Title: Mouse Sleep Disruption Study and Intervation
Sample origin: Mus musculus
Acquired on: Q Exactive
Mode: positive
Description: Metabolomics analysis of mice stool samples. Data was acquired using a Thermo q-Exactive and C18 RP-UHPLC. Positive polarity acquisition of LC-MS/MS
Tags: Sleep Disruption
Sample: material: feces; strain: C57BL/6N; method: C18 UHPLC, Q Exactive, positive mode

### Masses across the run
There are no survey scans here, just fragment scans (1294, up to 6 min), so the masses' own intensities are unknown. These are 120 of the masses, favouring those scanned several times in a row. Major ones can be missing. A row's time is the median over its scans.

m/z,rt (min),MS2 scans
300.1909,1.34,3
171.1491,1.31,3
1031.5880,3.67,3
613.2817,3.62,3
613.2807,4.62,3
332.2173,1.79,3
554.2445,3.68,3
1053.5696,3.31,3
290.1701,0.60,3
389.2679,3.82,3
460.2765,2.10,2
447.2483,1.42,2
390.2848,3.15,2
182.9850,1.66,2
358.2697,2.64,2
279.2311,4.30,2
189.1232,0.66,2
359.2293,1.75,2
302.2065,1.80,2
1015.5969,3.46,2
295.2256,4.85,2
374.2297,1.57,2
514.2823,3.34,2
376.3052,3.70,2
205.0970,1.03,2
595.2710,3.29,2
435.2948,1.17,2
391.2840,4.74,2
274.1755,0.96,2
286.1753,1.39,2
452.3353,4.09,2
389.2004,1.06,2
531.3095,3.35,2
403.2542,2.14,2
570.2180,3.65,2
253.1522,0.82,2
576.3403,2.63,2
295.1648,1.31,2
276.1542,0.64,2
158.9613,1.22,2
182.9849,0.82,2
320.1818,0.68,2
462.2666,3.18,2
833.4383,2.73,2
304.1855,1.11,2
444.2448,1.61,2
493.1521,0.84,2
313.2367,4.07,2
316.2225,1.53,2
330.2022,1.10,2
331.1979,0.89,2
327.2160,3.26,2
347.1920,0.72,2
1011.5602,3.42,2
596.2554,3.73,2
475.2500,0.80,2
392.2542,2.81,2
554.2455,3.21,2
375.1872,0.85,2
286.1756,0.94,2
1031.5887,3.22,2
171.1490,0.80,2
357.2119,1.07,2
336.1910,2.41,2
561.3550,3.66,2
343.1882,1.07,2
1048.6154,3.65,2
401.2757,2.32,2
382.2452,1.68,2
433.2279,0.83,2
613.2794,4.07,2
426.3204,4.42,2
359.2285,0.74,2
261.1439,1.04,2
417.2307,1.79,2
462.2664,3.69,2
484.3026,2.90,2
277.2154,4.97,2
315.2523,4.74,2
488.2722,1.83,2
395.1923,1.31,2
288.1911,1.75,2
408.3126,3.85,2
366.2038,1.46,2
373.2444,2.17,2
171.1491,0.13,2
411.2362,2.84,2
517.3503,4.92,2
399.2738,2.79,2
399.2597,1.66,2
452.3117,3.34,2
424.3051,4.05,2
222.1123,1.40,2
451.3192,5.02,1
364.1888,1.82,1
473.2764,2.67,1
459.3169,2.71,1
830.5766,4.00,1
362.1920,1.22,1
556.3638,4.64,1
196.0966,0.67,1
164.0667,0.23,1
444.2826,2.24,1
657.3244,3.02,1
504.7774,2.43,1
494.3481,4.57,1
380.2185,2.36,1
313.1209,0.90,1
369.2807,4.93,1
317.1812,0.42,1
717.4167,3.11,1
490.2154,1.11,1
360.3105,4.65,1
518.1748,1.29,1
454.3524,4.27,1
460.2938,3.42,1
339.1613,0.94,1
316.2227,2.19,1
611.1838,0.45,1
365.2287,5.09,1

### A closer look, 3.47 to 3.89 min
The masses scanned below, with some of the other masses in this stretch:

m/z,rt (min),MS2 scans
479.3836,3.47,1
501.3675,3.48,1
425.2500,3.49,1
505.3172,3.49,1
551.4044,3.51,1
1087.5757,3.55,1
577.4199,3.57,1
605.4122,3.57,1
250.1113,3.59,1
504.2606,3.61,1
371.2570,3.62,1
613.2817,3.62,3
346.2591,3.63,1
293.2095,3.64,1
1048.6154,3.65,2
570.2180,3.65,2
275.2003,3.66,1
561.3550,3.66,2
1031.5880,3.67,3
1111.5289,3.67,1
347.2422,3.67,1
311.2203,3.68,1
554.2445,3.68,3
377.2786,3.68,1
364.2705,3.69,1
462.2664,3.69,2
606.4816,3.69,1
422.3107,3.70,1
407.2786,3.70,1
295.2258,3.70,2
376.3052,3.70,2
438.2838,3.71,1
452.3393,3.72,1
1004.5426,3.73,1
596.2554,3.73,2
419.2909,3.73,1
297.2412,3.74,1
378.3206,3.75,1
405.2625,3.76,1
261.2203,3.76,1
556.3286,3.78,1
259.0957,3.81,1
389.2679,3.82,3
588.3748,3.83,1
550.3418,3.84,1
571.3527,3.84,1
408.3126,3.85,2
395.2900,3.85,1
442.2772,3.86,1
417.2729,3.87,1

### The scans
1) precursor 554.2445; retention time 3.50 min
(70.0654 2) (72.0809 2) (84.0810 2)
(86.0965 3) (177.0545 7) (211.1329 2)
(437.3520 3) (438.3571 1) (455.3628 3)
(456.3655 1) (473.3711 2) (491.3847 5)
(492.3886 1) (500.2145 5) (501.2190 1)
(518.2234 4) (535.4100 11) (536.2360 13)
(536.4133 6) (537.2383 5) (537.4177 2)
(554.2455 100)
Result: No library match. Formula: undetermined. Mass differences fit H2O to 536.2360, 2 H2O to 518.2234, 3 H2O to 500.2145. Fragments with one fitting formula: 86.0965 C5H12N+, 84.0810 C5H10N+, 72.0809 C4H10N+, 70.0654 C4H8N+. Commonly read as 86.0965 (leucine or isoleucine immonium), 84.0810 (lysine or pipecolate immonium), 70.0654 (proline immonium), though other structures fit.

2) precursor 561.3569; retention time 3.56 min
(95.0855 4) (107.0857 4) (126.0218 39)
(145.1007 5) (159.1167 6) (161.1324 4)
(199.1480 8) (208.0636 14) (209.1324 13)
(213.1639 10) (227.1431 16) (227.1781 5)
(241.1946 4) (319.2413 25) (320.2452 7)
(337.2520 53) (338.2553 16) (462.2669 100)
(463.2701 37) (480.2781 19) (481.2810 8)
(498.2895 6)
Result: Ion C28H53N2O7S+, likely [M+NH4]+ of C28H49NO7S; structure open. Estimated probability 0.75.
Peak formulas, by exact mass: 498.2895 C26H44NO6S+; 480.2781 C26H42NO5S+; 462.2669 C26H40NO4S+; 337.2520 C16H37N2O3S+; 319.2413 C16H35N2O2S+; 241.1946 C18H25+; 227.1781 C17H23+; 227.1431 C16H19O+; 213.1639 C16H21+; 208.0636 C7H14NO4S+; 199.1480 C15H19+; 159.1167 C12H15+; 145.1007 C11H13+; 126.0218 C2H8NO3S+; 107.0857 C8H11+; 95.0855 C7H11+

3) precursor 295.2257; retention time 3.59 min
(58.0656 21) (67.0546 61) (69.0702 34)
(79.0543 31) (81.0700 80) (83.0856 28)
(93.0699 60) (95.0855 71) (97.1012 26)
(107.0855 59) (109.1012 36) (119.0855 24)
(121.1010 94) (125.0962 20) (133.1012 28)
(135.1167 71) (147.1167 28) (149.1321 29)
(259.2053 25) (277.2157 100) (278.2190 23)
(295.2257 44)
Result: Ion formula C18H31O3+; adduct and structure open. Estimated probability 1.00.
Peak formulas, by exact mass: 295.2257 C18H31O3+ precursor; 277.2157 C18H29O2+ (H2O lost); 259.2053 C18H27O+ (2 H2O lost); 149.1321 C11H17+; 147.1167 C11H15+; 135.1167 C10H15+; 133.1012 C10H13+; 125.0962 C8H13O+; 121.1010 C9H13+; 119.0855 C9H11+; 109.1012 C8H13+; 107.0855 C8H11+; 97.1012 C7H13+; 95.0855 C7H11+; 93.0699 C7H9+; 83.0856 C6H11+; 81.0700 C6H9+; 79.0543 C6H7+; 69.0702 C5H9+; 67.0546 C5H7+

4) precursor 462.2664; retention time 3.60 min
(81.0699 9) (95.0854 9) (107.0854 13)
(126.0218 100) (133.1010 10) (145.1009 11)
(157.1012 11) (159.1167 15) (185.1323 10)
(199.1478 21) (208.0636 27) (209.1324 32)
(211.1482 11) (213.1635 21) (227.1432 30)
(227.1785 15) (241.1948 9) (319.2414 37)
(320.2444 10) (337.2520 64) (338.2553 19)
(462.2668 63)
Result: Best ion formula, uncertain: C26H40NO4S+. Estimated probability 0.64.
Peak formulas, by exact mass: 462.2668 C26H40NO4S+ precursor; 337.2520 C24H33O+; 319.2414 C24H31+; 241.1948 C18H25+; 227.1785 C17H23+; 227.1432 C16H19O+; 213.1635 C16H21+; 211.1482 C16H19+; 209.1324 C16H17+; 208.0636 C7H14NO4S+; 199.1478 C15H19+; 185.1323 C14H17+; 159.1167 C12H15+; 157.1012 C12H13+; 145.1009 C11H13+; 133.1010 C10H13+; 126.0218 C2H8NO3S+; 107.0854 C8H11+; 95.0854 C7H11+; 81.0699 C6H9+

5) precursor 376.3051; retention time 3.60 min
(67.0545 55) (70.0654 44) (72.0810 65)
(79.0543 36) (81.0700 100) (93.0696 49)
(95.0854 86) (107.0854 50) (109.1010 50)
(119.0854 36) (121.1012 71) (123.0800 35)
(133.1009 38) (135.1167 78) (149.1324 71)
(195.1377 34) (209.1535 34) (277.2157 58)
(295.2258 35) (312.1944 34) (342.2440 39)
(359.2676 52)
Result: Best ion formula, uncertain: C20H42NO5+. Estimated probability 0.53.
Peak formulas, by exact mass: 295.2258 C18H31O3+; 277.2157 C18H29O2+; 195.1377 C12H19O2+; 149.1324 C11H17+; 135.1167 C10H15+; 133.1009 C10H13+; 123.0800 C8H11O+; 121.1012 C9H13+; 119.0854 C9H11+; 109.1010 C8H13+; 107.0854 C8H11+; 95.0854 C7H11+; 93.0696 C7H9+; 81.0700 C6H9+; 79.0543 C6H7+; 67.0545 C5H7+

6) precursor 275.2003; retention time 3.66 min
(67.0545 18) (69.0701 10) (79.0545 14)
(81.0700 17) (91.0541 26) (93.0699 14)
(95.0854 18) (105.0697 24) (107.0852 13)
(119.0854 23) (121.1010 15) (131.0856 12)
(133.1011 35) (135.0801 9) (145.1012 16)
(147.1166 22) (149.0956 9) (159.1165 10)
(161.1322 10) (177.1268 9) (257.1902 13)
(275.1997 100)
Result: Ion formula C18H27O2+; adduct and structure open. Estimated probability 1.00. Likely class: Fatty Acyls.
Peak formulas, by exact mass: 275.1997 C18H27O2+ precursor; 257.1902 C18H25O+ (H2O lost); 177.1268 C12H17O+ (C6H10O lost); 161.1322 C12H17+; 159.1165 C12H15+; 149.0956 C10H13O+; 147.1166 C11H15+; 145.1012 C11H13+; 135.0801 C9H11O+; 133.1011 C10H13+; 131.0856 C10H11+; 121.1010 C9H13+; 119.0854 C9H11+; 107.0852 C8H11+; 105.0697 C8H9+; 95.0854 C7H11+; 93.0699 C7H9+; 91.0541 C7H7+; 81.0700 C6H9+; 79.0545 C6H7+; 69.0701 C5H9+; 67.0545 C5H7+

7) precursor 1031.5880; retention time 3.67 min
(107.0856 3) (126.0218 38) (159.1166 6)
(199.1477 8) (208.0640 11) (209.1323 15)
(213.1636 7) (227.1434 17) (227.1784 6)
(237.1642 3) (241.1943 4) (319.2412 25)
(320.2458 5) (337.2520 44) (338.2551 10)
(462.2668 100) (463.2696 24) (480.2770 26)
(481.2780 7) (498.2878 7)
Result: Ion formula C52H91N2O14S2+; adduct and structure open. Estimated probability 1.00. Likely class: Steroids and steroid derivatives.
Peak formulas, by exact mass: 227.1784 C17H23+; 227.1434 C16H19O+; 213.1636 C16H21+; 208.0640 C7H14NO4S+; 199.1477 C15H19+; 159.1166 C12H15+; 126.0218 C2H8NO3S+

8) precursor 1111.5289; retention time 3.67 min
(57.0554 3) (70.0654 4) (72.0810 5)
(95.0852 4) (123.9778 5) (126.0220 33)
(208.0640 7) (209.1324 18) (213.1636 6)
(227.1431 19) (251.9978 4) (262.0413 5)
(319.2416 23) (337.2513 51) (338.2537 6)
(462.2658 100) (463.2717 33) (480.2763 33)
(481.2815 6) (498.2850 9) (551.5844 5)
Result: Best ion formula, uncertain: C54H88NaO18S2+. This ion alone may not settle the call. Estimated probability 0.70.
Peak formulas, by exact mass: 213.1636 C16H21+; 95.0852 C7H11+

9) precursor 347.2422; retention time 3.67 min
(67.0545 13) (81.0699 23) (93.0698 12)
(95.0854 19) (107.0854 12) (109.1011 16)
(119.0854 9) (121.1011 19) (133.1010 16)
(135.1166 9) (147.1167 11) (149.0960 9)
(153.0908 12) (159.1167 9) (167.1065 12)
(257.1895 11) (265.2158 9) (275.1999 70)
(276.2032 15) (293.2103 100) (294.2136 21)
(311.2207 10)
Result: Ion C18H35O6+, likely [M+H]+ of C18H34O6; structure open. Estimated probability 1.00. Likely class: Fatty Acyls.
Peak formulas, by exact mass: 311.2207 C18H31O4+ (2 H2O lost); 293.2103 C18H29O3+ (3 H2O lost); 275.1999 C18H27O2+; 265.2158 C17H29O2+; 257.1895 C18H25O+; 167.1065 C10H15O2+; 159.1167 C12H15+; 153.0908 C9H13O2+; 149.0960 C10H13O+; 147.1167 C11H15+; 135.1166 C10H15+; 133.1010 C10H13+; 121.1011 C9H13+; 119.0854 C9H11+; 109.1011 C8H13+; 107.0854 C8H11+; 95.0854 C7H11+; 93.0698 C7H9+; 81.0699 C6H9+; 67.0545 C5H7+

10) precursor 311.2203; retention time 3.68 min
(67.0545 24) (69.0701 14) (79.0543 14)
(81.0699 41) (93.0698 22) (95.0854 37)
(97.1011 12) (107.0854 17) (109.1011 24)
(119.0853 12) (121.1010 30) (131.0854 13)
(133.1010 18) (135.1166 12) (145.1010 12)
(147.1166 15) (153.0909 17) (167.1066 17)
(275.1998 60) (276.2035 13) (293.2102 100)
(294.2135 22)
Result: Elutes with scan 9, and the two masses fit one molecule, C18H34O6, as [M+H]+ there and [M+H-2H2O]+ here. So this ion is probably C18H31O4+.
Peak formulas, by exact mass: 293.2102 C18H29O3+ (H2O lost); 275.1998 C18H27O2+ (2 H2O lost); 167.1066 C10H15O2+; 153.0909 C9H13O2+; 147.1166 C11H15+; 145.1010 C11H13+; 135.1166 C10H15+; 133.1010 C10H13+; 131.0854 C10H11+; 121.1010 C9H13+; 119.0853 C9H11+; 109.1011 C8H13+; 107.0854 C8H11+; 97.1011 C7H13+; 95.0854 C7H11+; 93.0698 C7H9+; 81.0699 C6H9+; 79.0543 C6H7+; 69.0701 C5H9+; 67.0545 C5H7+

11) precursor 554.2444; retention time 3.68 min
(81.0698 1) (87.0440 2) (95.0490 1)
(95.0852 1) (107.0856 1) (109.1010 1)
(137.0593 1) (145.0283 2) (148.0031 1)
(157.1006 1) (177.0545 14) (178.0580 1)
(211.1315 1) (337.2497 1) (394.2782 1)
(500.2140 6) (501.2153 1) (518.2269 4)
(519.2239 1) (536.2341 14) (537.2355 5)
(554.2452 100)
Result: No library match. Formula: undetermined. Mass differences fit H2O to 536.2341, 3 H2O to 500.2140. Fragments with one fitting formula: 157.1006 C12H13+, 109.1010 C8H13+, 107.0856 C8H11+, 95.0852 C7H11+, 87.0440 C4H7O2+, 81.0698 C6H9+.

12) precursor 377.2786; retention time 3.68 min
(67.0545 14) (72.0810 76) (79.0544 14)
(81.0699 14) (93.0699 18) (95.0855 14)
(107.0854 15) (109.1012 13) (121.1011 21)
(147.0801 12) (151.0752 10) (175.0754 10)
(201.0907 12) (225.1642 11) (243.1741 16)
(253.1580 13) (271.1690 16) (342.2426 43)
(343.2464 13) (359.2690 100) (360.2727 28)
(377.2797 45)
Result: Ion C22H37N2O3+, likely [M+H]+ of C22H36N2O3; structure open. Estimated probability 0.95.
Peak formulas, by exact mass: 377.2797 C22H37N2O3+ precursor; 359.2690 C22H35N2O2+ (H2O lost); 342.2426 C22H32NO2+ (H2O + NH3 lost); 243.1741 C17H23O+; 201.0907 C13H13O2+; 175.0754 C11H11O2+; 151.0752 C9H11O2+; 147.0801 C10H11O+; 121.1011 C9H13+; 109.1012 C8H13+; 107.0854 C8H11+; 95.0855 C7H11+; 93.0699 C7H9+; 81.0699 C6H9+; 79.0544 C6H7+; 72.0810 C4H10N+; 67.0545 C5H7+

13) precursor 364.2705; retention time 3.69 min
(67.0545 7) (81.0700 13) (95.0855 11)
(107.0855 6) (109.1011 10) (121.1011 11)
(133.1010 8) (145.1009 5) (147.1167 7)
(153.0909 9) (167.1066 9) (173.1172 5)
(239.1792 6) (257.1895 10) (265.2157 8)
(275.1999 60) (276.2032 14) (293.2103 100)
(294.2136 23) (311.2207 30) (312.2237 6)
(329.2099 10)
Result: Appears at about the same time as scan 9, and together they fit one molecule, C18H34O6, as [M+H]+ there and [M+NH4]+ here. So this ion is probably C18H38NO6+.
Chance of each structure for C18H34O6 [M+NH4]+: 0.46 Phloionic acid, O=C(O)CCCCCCCC(O)C(O)CCCCCCCC(=O)O; 0.54 something else
Peak formulas, by exact mass: 311.2207 C18H31O4+ (2 H2O + NH3 lost); 293.2103 C18H29O3+; 275.1999 C18H27O2+; 265.2157 C17H29O2+; 173.1172 C9H17O3+; 167.1066 C10H15O2+; 153.0909 C9H13O2+; 147.1167 C11H15+; 145.1009 C11H13+; 133.1010 C10H13+; 121.1011 C9H13+; 109.1011 C8H13+; 107.0855 C8H11+; 95.0855 C7H11+; 81.0700 C6H9+; 67.0545 C5H7+

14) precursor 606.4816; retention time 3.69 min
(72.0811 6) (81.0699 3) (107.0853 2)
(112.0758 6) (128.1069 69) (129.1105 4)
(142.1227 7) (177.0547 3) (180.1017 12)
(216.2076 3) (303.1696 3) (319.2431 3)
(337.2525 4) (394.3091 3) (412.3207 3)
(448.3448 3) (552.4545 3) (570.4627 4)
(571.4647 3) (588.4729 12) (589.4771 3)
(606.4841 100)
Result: Ion C35H64N3O5+, likely [M+H]+ of C35H63N3O5; structure open. Estimated probability 0.97. Likely class: Steroids and steroid derivatives.
Chance of each structure for C35H63N3O5 [M+H]+: 0.10 CCCC(=O)NCCCCNCCCNC(=O)CCC(C)C1CCC2C3C(O)CC4CC(O)CCC4(C)C3CC(O)C12C (in silico); 0.03 CC(C)C(=O)NCCCCNCCCNC(=O)CCC(C)C1CCC2C3C(O)CC4CC(O)CCC4(C)C3CC(O)C12C (in silico); 0.87 something else
Peak formulas, by exact mass: 606.4841 C35H64N3O5+ precursor; 588.4729 C35H62N3O4+ (H2O lost); 570.4627 C35H60N3O3+ (2 H2O lost); 552.4545 C35H58N3O2+ (3 H2O lost); 180.1017 C10H14NO2+; 177.0547 C10H9O3+; 142.1227 C8H16NO+; 128.1069 C7H14NO+; 112.0758 C6H10NO+; 72.0811 C4H10N+

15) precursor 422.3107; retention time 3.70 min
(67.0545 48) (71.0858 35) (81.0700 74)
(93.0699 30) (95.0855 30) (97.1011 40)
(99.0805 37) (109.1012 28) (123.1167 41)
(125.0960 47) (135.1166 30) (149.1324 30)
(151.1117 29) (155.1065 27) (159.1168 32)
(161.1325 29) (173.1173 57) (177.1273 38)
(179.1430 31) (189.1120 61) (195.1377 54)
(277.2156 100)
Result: Likely the lipid MG 18:1;O3 (C21H40O7, [M+NH4]+). Estimated probability 0.84.
Peak formulas, by exact mass: 277.2156 C18H29O2+; 195.1377 C12H19O2+; 189.1120 C9H17O4+; 179.1430 C12H19O+; 177.1273 C12H17O+; 173.1173 C9H17O3+; 161.1325 C12H17+; 159.1168 C12H15+; 155.1065 C9H15O2+; 151.1117 C10H15O+; 149.1324 C11H17+; 135.1166 C10H15+; 125.0960 C8H13O+; 123.1167 C9H15+; 109.1012 C8H13+; 99.0805 C6H11O+; 97.1011 C7H13+; 95.0855 C7H11+; 93.0699 C7H9+; 81.0700 C6H9+; 71.0858 C5H11+; 67.0545 C5H7+

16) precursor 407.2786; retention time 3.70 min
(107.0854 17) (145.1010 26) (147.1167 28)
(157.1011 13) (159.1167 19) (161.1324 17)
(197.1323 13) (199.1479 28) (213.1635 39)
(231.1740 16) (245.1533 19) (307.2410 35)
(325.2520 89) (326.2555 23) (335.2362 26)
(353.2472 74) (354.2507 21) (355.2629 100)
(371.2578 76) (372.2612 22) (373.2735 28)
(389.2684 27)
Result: Ion formula C24H39O5+; adduct and structure open. Estimated probability 1.00. Likely class: Steroids and steroid derivatives.
Peak formulas, by exact mass: 389.2684 C24H37O4+ (H2O lost); 371.2578 C24H35O3+ (2 H2O lost); 353.2472 C24H33O2+ (3 H2O lost); 335.2362 C24H31O+; 325.2520 C23H33O+; 307.2410 C23H31+; 245.1533 C16H21O2+; 231.1740 C16H23O+; 213.1635 C16H21+; 199.1479 C15H19+; 197.1323 C15H17+; 161.1324 C12H17+; 159.1167 C12H15+; 157.1011 C12H13+; 147.1167 C11H15+; 145.1010 C11H13+; 107.0854 C8H11+

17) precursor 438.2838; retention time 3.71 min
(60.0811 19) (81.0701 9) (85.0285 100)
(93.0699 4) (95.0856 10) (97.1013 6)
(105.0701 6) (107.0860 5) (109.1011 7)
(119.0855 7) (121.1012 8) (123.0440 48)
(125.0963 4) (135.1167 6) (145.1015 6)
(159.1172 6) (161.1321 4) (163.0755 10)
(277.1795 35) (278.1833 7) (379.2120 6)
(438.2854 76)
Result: Lipid: CAR 17:4;O2 (C24H39NO6, [M+H]+).
Peak formulas, by exact mass: 438.2854 C24H40NO6+ precursor; 379.2120 C21H31O6+ (C3H9N lost); 277.1795 C17H25O3+; 163.0755 C10H11O2+; 159.1172 C12H15+; 145.1015 C11H13+; 135.1167 C10H15+; 123.0440 C7H7O2+; 121.1012 C9H13+; 119.0855 C9H11+; 109.1011 C8H13+; 107.0860 C8H11+; 105.0701 C8H9+; 97.1013 C7H13+; 95.0856 C7H11+; 85.0285 C4H5O2+; 81.0701 C6H9+; 60.0811 C3H10N+

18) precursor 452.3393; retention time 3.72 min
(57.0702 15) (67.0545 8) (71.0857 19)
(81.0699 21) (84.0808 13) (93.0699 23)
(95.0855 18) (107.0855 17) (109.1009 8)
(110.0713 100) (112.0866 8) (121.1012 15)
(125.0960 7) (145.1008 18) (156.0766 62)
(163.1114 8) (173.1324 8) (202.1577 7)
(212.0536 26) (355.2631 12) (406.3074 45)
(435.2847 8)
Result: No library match. Formula: undetermined. Fragments with one fitting formula: 173.1324 C13H17+, 145.1008 C11H13+, 121.1012 C9H13+, 112.0866 C5H10N3+, 109.1009 C8H13+, 107.0855 C8H11+, 95.0855 C7H11+, 93.0699 C7H9+, 84.0808 C5H10N+, 81.0699 C6H9+, 71.0857 C5H11+, 67.0545 C5H7+, 57.0702 C4H9+.

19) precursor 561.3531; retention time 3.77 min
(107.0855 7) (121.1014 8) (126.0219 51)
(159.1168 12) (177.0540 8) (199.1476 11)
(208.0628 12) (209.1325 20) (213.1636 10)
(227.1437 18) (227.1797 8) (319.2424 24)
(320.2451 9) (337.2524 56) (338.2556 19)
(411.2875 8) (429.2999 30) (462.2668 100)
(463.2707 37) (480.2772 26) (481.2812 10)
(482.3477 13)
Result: Ion C28H53N2O7S+, likely [M+NH4]+ of C28H49NO7S; structure open. Estimated probability 0.74.
Peak formulas, by exact mass: 480.2772 C26H42NO5S+; 462.2668 C26H40NO4S+; 429.2999 C27H41O4+; 337.2524 C16H37N2O3S+; 319.2424 C16H35N2O2S+; 227.1797 C17H23+; 227.1437 C16H19O+; 213.1636 C16H21+; 199.1476 C15H19+; 177.0540 C10H9O3+; 159.1168 C12H15+; 126.0219 C2H8NO3S+; 121.1014 C9H13+; 107.0855 C8H11+

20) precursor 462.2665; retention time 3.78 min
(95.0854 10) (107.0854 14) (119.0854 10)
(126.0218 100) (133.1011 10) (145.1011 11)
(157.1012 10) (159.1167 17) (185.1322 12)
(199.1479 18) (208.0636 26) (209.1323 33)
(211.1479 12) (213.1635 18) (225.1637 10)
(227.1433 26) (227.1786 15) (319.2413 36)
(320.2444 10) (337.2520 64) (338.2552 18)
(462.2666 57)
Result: Best ion formula, uncertain: C26H40NO4S+. Estimated probability 0.64.
Peak formulas, by exact mass: 462.2666 C26H40NO4S+ precursor; 337.2520 C24H33O+; 319.2413 C24H31+; 227.1786 C17H23+; 227.1433 C16H19O+; 225.1637 C17H21+; 213.1635 C16H21+; 211.1479 C16H19+; 209.1323 C16H17+; 208.0636 C7H14NO4S+; 199.1479 C15H19+; 185.1322 C14H17+; 159.1167 C12H15+; 157.1012 C12H13+; 145.1011 C11H13+; 133.1011 C10H13+; 126.0218 C2H8NO3S+; 119.0854 C9H11+; 107.0854 C8H11+; 95.0854 C7H11+

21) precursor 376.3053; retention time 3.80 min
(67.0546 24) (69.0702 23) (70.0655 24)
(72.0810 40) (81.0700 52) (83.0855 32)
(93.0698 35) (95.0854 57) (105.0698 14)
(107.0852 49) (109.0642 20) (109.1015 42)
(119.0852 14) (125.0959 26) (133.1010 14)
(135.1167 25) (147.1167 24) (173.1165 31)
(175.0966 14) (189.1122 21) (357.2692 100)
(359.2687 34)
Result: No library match. Formula: undetermined. Fragments with one fitting formula: 147.1167 C11H15+, 135.1167 C10H15+, 133.1010 C10H13+, 119.0852 C9H11+, 109.1015 C8H13+, 107.0852 C8H11+, 105.0698 C8H9+, 95.0854 C7H11+, 93.0698 C7H9+, 83.0855 C6H11+, 81.0700 C6H9+, 72.0810 C4H10N+, 70.0655 C4H8N+, 69.0702 C5H9+, 67.0546 C5H7+. Commonly read as 70.0655 (proline immonium), though other structures fit.

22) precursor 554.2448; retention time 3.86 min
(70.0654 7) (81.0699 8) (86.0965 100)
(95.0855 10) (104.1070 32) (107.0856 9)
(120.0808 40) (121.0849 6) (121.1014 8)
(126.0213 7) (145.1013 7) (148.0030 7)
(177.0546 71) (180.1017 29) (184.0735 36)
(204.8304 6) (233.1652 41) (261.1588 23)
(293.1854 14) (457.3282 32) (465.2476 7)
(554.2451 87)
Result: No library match. Formula: undetermined. Fragments with one fitting formula: 145.1013 C11H13+, 121.1014 C9H13+, 120.0808 C8H10N+, 107.0856 C8H11+, 104.1070 C5H14NO+, 95.0855 C7H11+, 86.0965 C5H12N+, 81.0699 C6H9+, 70.0654 C4H8N+. Commonly read as 120.0808 (phenylalanine immonium), 104.1070 (choline), though other structures fit.

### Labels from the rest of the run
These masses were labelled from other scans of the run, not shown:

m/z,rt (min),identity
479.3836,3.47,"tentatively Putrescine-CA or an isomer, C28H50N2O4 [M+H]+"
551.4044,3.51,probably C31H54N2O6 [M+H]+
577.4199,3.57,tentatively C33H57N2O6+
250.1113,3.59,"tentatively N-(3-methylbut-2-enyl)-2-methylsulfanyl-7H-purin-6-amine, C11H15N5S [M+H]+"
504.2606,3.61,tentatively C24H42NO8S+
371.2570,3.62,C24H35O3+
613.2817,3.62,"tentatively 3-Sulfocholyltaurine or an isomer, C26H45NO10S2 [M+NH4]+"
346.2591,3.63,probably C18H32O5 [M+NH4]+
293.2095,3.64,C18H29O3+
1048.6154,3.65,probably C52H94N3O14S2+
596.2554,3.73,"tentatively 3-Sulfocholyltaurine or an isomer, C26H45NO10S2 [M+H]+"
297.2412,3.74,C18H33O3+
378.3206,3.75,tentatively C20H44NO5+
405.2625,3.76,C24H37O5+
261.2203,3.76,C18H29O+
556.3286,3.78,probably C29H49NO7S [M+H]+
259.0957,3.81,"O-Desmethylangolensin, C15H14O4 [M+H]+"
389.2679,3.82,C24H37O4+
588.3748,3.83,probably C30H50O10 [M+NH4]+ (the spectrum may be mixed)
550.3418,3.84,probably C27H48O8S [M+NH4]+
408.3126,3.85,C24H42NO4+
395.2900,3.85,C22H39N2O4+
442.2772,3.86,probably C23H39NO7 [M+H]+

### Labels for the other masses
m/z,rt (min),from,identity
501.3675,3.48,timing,probably [M+Na]+ of the molecule that gives 479.3836 (tentatively Putrescine-CA or an isomer)
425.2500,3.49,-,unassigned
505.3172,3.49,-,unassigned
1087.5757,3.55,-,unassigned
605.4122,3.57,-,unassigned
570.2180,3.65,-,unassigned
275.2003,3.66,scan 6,C18H27O2+
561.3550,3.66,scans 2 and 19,probably C28H49NO7S [M+NH4]+
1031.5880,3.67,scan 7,C52H91N2O14S2+
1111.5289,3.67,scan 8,tentatively C54H88NaO18S2+
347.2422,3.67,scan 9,probably C18H34O6 [M+H]+
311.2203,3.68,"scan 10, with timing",probably [M+H-2H2O]+ of the molecule that gives 347.2422 (C18H34O6)
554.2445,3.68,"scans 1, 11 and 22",unassigned
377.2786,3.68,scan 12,probably C22H36N2O3 [M+H]+
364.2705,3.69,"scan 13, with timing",probably [M+NH4]+ of the molecule that gives 347.2422 (C18H34O6)
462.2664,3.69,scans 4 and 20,tentatively C26H40NO4S+
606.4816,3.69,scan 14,probably C35H63N3O5 [M+H]+
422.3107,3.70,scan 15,"likely MG 18:1;O3, C21H40O7 [M+NH4]+"
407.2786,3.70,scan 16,C24H39O5+
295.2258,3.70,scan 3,C18H31O3+
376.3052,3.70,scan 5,tentatively C20H42NO5+
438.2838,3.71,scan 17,"CAR 17:4;O2, C24H39NO6 [M+H]+"
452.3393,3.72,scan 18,unassigned
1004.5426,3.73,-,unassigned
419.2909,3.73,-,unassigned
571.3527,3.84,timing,probably [M+H]+ of the molecule that gives 588.3748 (C30H50O10)
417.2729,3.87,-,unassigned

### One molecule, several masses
- At 3.47 min, 2 masses probably come from one molecule, tentatively Putrescine-CA or an isomer (C28H50N2O4): 479.3836 [M+H]+ and 501.3675 [M+Na]+.
- At 3.67 min, 3 masses probably come from one molecule, C18H34O6: 347.2422 [M+H]+, 364.2705 [M+NH4]+ and 311.2203 [M+H-2H2O]+.
- At 3.83 min, 2 masses probably come from one molecule, C30H50O10: 588.3748 [M+NH4]+ and 571.3527 [M+H]+.